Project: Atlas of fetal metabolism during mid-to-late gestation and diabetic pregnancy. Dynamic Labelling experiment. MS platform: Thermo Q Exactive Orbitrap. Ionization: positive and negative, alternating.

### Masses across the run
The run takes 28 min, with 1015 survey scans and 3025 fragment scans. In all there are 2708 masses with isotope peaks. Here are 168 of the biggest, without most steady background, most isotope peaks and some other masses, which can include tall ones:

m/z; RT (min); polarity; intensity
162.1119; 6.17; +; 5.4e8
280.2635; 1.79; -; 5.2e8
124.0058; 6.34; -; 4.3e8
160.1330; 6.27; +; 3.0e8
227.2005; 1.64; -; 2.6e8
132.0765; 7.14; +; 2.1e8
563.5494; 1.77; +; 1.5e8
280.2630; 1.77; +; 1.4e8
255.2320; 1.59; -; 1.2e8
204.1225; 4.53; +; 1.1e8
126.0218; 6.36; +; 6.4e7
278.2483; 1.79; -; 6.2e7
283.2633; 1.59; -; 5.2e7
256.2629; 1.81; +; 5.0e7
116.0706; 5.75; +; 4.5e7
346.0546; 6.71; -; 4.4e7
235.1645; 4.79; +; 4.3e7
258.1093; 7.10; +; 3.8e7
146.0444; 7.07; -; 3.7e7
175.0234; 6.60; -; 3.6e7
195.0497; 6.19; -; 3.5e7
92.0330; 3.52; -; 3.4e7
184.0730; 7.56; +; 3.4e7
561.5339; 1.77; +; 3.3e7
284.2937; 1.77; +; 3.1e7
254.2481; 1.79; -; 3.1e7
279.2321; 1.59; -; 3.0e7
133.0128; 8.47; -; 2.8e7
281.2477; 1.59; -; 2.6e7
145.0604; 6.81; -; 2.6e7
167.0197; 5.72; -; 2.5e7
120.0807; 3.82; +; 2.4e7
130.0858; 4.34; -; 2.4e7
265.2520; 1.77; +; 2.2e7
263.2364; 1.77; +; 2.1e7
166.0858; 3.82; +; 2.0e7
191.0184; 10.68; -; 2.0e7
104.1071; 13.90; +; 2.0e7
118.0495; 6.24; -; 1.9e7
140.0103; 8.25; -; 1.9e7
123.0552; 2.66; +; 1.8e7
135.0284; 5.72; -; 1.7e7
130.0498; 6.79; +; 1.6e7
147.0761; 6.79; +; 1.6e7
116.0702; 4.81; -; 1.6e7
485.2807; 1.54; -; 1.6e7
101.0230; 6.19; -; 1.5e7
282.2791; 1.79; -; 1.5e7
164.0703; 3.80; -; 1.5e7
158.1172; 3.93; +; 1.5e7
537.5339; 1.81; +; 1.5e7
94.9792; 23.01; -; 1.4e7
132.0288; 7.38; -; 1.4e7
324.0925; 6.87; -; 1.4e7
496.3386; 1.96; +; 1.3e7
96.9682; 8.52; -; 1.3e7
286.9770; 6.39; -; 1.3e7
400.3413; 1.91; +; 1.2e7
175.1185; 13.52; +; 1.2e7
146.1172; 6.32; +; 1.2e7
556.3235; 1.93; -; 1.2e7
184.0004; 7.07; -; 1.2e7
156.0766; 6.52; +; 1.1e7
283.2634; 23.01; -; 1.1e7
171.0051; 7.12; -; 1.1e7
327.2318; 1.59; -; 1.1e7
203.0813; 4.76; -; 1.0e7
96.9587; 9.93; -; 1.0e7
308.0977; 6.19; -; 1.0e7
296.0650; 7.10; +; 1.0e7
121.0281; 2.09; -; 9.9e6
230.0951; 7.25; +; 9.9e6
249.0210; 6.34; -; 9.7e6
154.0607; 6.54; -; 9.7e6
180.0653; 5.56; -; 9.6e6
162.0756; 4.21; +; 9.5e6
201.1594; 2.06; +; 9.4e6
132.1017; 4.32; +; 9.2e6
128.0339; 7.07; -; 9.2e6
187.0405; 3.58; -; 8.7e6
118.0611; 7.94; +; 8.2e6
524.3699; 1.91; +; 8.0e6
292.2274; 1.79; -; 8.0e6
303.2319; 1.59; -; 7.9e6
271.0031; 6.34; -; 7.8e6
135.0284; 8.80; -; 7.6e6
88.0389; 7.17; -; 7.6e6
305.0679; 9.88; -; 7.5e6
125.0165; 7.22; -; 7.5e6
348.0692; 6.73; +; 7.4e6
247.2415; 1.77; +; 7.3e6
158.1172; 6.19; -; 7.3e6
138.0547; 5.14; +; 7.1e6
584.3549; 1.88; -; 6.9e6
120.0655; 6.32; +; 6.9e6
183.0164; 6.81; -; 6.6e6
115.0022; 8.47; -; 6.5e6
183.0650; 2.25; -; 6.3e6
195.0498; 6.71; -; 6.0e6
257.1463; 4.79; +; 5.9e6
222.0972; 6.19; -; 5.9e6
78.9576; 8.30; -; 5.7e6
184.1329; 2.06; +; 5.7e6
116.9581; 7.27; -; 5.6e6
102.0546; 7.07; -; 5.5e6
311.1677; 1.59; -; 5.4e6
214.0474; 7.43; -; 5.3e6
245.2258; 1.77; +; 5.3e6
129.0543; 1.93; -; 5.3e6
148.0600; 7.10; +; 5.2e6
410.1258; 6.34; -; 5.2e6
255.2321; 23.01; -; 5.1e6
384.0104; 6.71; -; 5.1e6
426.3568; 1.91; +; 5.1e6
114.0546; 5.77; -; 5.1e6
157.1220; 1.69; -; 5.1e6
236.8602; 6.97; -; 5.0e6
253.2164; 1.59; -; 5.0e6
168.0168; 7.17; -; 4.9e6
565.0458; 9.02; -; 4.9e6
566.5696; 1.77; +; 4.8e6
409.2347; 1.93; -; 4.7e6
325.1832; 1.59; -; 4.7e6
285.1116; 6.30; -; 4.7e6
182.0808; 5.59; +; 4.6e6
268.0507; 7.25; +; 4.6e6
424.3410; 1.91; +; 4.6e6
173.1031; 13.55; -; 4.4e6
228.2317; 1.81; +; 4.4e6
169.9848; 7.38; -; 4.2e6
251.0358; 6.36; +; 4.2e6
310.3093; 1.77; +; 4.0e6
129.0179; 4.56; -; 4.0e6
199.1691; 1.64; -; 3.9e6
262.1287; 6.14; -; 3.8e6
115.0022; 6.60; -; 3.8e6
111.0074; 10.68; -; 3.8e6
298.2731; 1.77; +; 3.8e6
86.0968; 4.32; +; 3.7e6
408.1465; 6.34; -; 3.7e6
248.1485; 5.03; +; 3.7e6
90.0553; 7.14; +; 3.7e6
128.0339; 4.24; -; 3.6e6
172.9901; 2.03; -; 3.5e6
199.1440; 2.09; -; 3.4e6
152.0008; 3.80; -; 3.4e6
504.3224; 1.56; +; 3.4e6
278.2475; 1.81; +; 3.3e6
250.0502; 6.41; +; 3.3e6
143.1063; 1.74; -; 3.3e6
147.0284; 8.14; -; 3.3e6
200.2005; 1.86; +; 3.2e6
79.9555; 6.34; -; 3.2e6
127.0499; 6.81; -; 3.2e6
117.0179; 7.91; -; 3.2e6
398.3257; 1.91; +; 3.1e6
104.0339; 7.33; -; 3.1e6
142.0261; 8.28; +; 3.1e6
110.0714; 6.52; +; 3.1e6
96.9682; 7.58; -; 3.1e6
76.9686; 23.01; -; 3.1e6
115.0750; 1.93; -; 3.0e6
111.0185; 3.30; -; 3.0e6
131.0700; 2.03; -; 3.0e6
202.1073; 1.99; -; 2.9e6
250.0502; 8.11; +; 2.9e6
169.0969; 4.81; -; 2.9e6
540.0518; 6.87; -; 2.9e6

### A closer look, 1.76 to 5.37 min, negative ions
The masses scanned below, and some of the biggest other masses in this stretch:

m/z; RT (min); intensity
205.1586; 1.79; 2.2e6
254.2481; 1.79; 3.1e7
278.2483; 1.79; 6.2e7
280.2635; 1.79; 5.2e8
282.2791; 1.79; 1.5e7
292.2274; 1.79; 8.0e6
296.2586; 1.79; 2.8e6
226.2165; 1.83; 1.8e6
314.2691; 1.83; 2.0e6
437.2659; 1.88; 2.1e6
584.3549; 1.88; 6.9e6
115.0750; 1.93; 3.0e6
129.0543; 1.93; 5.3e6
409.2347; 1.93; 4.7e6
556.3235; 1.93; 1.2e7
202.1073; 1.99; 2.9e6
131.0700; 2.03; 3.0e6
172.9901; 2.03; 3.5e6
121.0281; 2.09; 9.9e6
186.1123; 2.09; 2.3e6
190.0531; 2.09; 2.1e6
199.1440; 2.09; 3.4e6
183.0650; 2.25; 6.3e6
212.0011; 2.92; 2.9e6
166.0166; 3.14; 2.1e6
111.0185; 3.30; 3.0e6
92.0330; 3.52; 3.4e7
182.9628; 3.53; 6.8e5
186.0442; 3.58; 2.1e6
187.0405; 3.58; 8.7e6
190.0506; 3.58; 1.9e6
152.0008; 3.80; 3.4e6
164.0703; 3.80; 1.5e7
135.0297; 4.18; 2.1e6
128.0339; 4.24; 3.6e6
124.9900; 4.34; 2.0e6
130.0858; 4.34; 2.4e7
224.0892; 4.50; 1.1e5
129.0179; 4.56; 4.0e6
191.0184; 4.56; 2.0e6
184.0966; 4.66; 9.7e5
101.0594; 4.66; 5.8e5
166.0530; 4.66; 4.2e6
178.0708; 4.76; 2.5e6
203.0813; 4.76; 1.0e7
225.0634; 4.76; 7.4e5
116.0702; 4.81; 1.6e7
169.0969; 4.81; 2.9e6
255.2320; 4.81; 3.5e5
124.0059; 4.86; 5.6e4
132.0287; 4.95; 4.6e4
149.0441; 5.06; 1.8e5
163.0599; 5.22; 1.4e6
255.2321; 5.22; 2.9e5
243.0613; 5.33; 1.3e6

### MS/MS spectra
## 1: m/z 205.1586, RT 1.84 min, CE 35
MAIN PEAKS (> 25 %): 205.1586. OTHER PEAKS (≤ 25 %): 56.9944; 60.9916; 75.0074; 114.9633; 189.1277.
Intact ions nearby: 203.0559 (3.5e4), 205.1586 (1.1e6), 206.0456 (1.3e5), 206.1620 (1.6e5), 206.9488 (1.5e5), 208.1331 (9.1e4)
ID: Tentative composition C14H21O-.

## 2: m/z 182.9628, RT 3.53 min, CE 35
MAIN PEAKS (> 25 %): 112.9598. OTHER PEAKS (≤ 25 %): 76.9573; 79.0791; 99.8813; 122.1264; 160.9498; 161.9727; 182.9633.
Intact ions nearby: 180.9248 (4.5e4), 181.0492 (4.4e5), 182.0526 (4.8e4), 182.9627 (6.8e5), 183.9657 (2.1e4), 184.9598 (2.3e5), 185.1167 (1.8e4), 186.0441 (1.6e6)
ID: Likely inorganic or metal-containing ion. Estimated probability 0.65.

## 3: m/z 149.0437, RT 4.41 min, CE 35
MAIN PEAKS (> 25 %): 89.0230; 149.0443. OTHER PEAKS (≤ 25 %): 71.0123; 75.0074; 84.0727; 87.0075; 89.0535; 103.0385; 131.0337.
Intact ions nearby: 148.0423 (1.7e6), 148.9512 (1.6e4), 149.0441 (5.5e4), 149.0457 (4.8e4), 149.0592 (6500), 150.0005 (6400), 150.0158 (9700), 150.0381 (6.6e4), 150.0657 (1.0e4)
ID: Mass differences fit C2H4O2 to 89.0230. The spectrum may be mixed.

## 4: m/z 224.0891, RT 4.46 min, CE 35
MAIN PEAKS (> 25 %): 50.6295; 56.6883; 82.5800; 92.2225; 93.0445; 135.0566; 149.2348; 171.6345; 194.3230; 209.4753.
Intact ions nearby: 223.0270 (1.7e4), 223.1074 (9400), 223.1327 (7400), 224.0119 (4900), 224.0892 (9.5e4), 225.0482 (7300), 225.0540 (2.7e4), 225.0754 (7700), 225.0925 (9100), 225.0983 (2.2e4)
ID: Tentative composition C9H15NNaO4-. This ion alone may not settle the call. Much of the strong signal is not assigned to this ion.

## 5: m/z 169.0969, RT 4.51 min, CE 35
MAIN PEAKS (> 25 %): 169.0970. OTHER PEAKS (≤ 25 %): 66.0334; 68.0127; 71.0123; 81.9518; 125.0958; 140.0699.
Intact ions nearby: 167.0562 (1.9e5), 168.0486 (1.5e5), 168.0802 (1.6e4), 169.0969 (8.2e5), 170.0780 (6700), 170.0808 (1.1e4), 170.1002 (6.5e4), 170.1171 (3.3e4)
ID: Tentative composition C8H13N2O2-. This spectrum alone may not be enough to confirm it.

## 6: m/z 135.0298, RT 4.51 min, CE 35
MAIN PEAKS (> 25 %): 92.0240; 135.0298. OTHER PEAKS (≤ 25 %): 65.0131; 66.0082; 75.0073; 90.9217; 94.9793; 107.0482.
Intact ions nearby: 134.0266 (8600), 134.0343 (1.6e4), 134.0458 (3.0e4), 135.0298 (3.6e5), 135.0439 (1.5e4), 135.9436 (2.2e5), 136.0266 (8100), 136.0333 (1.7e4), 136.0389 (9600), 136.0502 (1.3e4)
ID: Tentative composition C4H7O5-. This spectrum alone may not be enough to confirm it.

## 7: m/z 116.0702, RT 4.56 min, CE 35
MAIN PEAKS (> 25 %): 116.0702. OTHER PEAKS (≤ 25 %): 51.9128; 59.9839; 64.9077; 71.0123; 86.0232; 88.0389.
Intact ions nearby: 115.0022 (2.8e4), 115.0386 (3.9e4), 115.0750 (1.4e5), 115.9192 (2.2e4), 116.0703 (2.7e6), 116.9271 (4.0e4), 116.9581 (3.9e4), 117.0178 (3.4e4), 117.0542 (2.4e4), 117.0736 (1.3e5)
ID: Mass differences fit C2H4 to 88.0389, C2H7N to 71.0123.

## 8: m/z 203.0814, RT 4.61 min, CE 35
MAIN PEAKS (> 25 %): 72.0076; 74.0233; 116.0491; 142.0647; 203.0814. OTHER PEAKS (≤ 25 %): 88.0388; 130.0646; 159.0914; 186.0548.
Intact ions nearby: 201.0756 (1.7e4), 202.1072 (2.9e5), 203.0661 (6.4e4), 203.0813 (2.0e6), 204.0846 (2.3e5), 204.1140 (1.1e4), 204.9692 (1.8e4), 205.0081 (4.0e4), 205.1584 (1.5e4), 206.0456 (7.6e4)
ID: Tentative composition C11H11N2O2-. This spectrum alone may not be enough to confirm it.

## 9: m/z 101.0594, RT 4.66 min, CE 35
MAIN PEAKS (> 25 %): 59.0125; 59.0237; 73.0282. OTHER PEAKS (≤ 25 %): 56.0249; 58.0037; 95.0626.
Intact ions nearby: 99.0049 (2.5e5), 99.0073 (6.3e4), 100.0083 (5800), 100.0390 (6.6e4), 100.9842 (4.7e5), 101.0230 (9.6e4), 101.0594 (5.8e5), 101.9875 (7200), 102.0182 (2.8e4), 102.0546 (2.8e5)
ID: Mass differences fit C2H4 to 73.0282, C3H6 to 59.0125.

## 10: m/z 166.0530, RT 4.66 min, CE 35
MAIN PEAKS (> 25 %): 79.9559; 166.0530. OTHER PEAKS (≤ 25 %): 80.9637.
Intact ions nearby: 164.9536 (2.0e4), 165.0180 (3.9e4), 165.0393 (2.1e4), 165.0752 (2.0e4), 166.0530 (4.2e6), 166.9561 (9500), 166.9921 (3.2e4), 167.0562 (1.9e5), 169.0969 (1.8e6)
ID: Likely inorganic or metal-containing ion. A better scan would help confirm this. Estimated probability 0.77.

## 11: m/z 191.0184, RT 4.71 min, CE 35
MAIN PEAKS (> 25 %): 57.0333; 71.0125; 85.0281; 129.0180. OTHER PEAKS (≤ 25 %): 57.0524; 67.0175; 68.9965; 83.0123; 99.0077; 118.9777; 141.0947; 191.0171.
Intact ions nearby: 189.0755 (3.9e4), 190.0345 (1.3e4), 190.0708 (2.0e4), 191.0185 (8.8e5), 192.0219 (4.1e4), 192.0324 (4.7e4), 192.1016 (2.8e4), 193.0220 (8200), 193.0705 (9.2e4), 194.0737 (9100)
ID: Ion formula C6H7O7-; adduct and structure open.

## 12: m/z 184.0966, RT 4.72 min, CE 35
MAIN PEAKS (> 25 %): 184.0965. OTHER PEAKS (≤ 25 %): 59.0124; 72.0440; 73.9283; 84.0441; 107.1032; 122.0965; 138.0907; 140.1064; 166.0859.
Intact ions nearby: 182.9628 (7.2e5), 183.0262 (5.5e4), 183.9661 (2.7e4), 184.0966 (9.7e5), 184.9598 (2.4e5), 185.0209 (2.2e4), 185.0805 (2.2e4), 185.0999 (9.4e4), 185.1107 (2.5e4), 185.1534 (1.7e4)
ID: Mass differences fit H2O to 166.0859, CO2 to 140.1064, CH2O2 to 138.0907.

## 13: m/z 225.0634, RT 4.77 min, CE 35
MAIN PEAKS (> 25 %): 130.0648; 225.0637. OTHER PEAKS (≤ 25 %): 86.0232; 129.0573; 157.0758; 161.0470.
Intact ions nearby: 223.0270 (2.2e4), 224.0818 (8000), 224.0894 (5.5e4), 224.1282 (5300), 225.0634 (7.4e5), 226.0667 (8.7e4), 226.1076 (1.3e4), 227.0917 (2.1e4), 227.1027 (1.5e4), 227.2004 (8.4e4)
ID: Ion formula C11H10N2NaO2-; adduct and structure open. This ion alone may not settle the call.

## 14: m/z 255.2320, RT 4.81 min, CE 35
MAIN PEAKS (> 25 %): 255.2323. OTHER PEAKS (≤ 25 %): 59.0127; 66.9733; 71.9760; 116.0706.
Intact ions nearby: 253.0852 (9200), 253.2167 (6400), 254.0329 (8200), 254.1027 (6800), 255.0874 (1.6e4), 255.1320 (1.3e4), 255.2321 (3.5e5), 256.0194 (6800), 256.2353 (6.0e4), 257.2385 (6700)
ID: Tentative composition C16H31O2-.

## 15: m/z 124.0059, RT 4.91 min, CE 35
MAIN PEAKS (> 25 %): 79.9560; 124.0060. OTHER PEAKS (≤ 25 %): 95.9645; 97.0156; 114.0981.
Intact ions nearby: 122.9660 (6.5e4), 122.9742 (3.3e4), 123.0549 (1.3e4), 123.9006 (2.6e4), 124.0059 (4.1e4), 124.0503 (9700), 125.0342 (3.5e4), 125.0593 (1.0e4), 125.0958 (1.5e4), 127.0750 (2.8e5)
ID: Likely inorganic or metal-containing ion. Estimated probability 0.65. The spectrum may be mixed.

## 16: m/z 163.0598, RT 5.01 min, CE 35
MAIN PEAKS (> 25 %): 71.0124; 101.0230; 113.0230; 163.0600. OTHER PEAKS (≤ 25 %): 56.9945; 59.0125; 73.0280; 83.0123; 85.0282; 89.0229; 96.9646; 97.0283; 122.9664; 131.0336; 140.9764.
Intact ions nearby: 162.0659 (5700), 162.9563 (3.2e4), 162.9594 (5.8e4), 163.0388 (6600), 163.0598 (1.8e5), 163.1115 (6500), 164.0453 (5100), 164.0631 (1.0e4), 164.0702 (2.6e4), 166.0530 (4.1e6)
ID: Ion formula C6H11O5-; adduct and structure open.

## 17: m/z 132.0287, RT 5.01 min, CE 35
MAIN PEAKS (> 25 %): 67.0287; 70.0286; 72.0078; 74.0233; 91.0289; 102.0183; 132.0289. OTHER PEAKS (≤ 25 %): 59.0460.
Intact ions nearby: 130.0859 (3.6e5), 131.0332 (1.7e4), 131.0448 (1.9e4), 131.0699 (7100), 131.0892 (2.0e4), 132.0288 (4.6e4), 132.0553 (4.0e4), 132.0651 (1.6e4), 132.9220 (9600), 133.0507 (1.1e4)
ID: Mass differences fit CH2O to 102.0183, C2H4O2 to 72.0078. The spectrum may be mixed.

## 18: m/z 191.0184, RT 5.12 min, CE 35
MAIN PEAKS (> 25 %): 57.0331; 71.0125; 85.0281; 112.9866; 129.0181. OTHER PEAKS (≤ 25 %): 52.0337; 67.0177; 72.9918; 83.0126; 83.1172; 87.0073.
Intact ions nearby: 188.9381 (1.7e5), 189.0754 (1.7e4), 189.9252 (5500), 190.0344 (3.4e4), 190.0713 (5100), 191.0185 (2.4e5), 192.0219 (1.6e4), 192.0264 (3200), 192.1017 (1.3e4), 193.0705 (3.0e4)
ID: Ion formula C6H7O7-; adduct and structure open. A better scan would help confirm this.

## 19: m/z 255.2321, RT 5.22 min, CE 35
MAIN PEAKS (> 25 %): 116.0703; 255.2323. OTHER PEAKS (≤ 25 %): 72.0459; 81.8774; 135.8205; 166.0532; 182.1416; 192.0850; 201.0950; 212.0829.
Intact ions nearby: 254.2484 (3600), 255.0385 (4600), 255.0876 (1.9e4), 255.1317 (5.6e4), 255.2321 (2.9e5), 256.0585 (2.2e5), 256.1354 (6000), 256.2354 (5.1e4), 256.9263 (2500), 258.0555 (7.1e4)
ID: Tentative composition C16H31O2-.

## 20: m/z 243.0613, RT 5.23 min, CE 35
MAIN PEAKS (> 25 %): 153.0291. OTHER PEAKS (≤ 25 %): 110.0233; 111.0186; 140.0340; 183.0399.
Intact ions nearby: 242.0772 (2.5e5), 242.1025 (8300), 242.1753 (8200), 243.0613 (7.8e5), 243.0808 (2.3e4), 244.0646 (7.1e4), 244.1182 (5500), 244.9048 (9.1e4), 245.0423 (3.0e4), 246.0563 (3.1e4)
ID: Ion formula C9H11N2O6-; adduct and structure open.

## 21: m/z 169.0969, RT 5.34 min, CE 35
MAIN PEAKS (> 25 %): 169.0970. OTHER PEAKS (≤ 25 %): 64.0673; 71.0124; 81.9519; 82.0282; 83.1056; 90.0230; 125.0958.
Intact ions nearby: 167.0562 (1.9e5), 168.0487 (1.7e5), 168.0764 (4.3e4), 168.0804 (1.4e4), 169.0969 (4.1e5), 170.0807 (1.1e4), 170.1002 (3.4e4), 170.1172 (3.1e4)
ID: Tentative composition C8H13N2O2-. This spectrum alone may not be enough to confirm it.

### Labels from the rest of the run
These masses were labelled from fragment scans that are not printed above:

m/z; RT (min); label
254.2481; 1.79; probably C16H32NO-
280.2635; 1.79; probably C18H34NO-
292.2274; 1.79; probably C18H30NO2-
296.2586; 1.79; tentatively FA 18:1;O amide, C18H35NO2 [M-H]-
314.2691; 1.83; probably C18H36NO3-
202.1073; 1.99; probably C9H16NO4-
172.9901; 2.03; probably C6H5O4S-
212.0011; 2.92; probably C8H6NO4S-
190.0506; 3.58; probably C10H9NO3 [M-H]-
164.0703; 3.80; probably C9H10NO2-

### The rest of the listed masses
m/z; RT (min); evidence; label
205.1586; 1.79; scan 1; tentatively C14H21O-
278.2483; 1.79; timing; probably [M-H-H2O]- of the molecule that gives 296.2586 (tentatively FA 18:1;O amide)
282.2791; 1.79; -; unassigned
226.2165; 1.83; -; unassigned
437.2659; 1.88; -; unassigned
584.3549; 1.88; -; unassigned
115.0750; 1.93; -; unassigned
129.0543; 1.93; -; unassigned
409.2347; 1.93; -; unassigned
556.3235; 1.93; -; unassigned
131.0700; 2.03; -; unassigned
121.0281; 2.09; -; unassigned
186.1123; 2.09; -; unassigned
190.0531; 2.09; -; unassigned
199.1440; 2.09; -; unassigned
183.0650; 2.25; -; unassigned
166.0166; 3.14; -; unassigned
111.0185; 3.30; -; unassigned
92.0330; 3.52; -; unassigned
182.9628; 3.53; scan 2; probably an inorganic or metal-containing ion
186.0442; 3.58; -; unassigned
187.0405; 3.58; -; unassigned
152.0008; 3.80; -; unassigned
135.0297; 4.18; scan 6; tentatively C4H7O5-
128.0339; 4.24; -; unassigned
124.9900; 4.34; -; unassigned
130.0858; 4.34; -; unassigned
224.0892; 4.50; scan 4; tentatively C9H15NNaO4- (the spectrum may be mixed)
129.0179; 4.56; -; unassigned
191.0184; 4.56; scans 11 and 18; probably C6H7O7-
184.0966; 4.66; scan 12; unassigned
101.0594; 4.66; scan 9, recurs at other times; unassigned (perhaps background, or a peak's tail)
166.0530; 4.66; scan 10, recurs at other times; probably an inorganic or metal-containing ion (perhaps background, or a peak's tail)
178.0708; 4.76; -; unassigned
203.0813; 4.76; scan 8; tentatively C11H11N2O2-
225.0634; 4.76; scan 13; probably C11H10N2NaO2-
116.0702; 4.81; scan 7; unassigned
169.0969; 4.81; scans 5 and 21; tentatively C8H13N2O2-
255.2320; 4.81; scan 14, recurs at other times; tentatively C16H31O2- (perhaps background, or a peak's tail)
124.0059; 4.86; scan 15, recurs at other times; probably an inorganic or metal-containing ion (perhaps background, or a peak's tail)
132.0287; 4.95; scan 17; unassigned
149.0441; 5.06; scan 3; unassigned
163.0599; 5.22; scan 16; probably C6H11O5-
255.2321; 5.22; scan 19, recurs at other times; tentatively C16H31O2- (perhaps background, or a peak's tail)
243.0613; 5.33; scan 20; probably C9H11N2O6-

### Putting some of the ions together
- At 1.79 min, 2 masses probably come from one molecule, tentatively FA 18:1;O amide (C18H35NO2): 296.2586 [M-H]- and 278.2483 [M-H-H2O]-.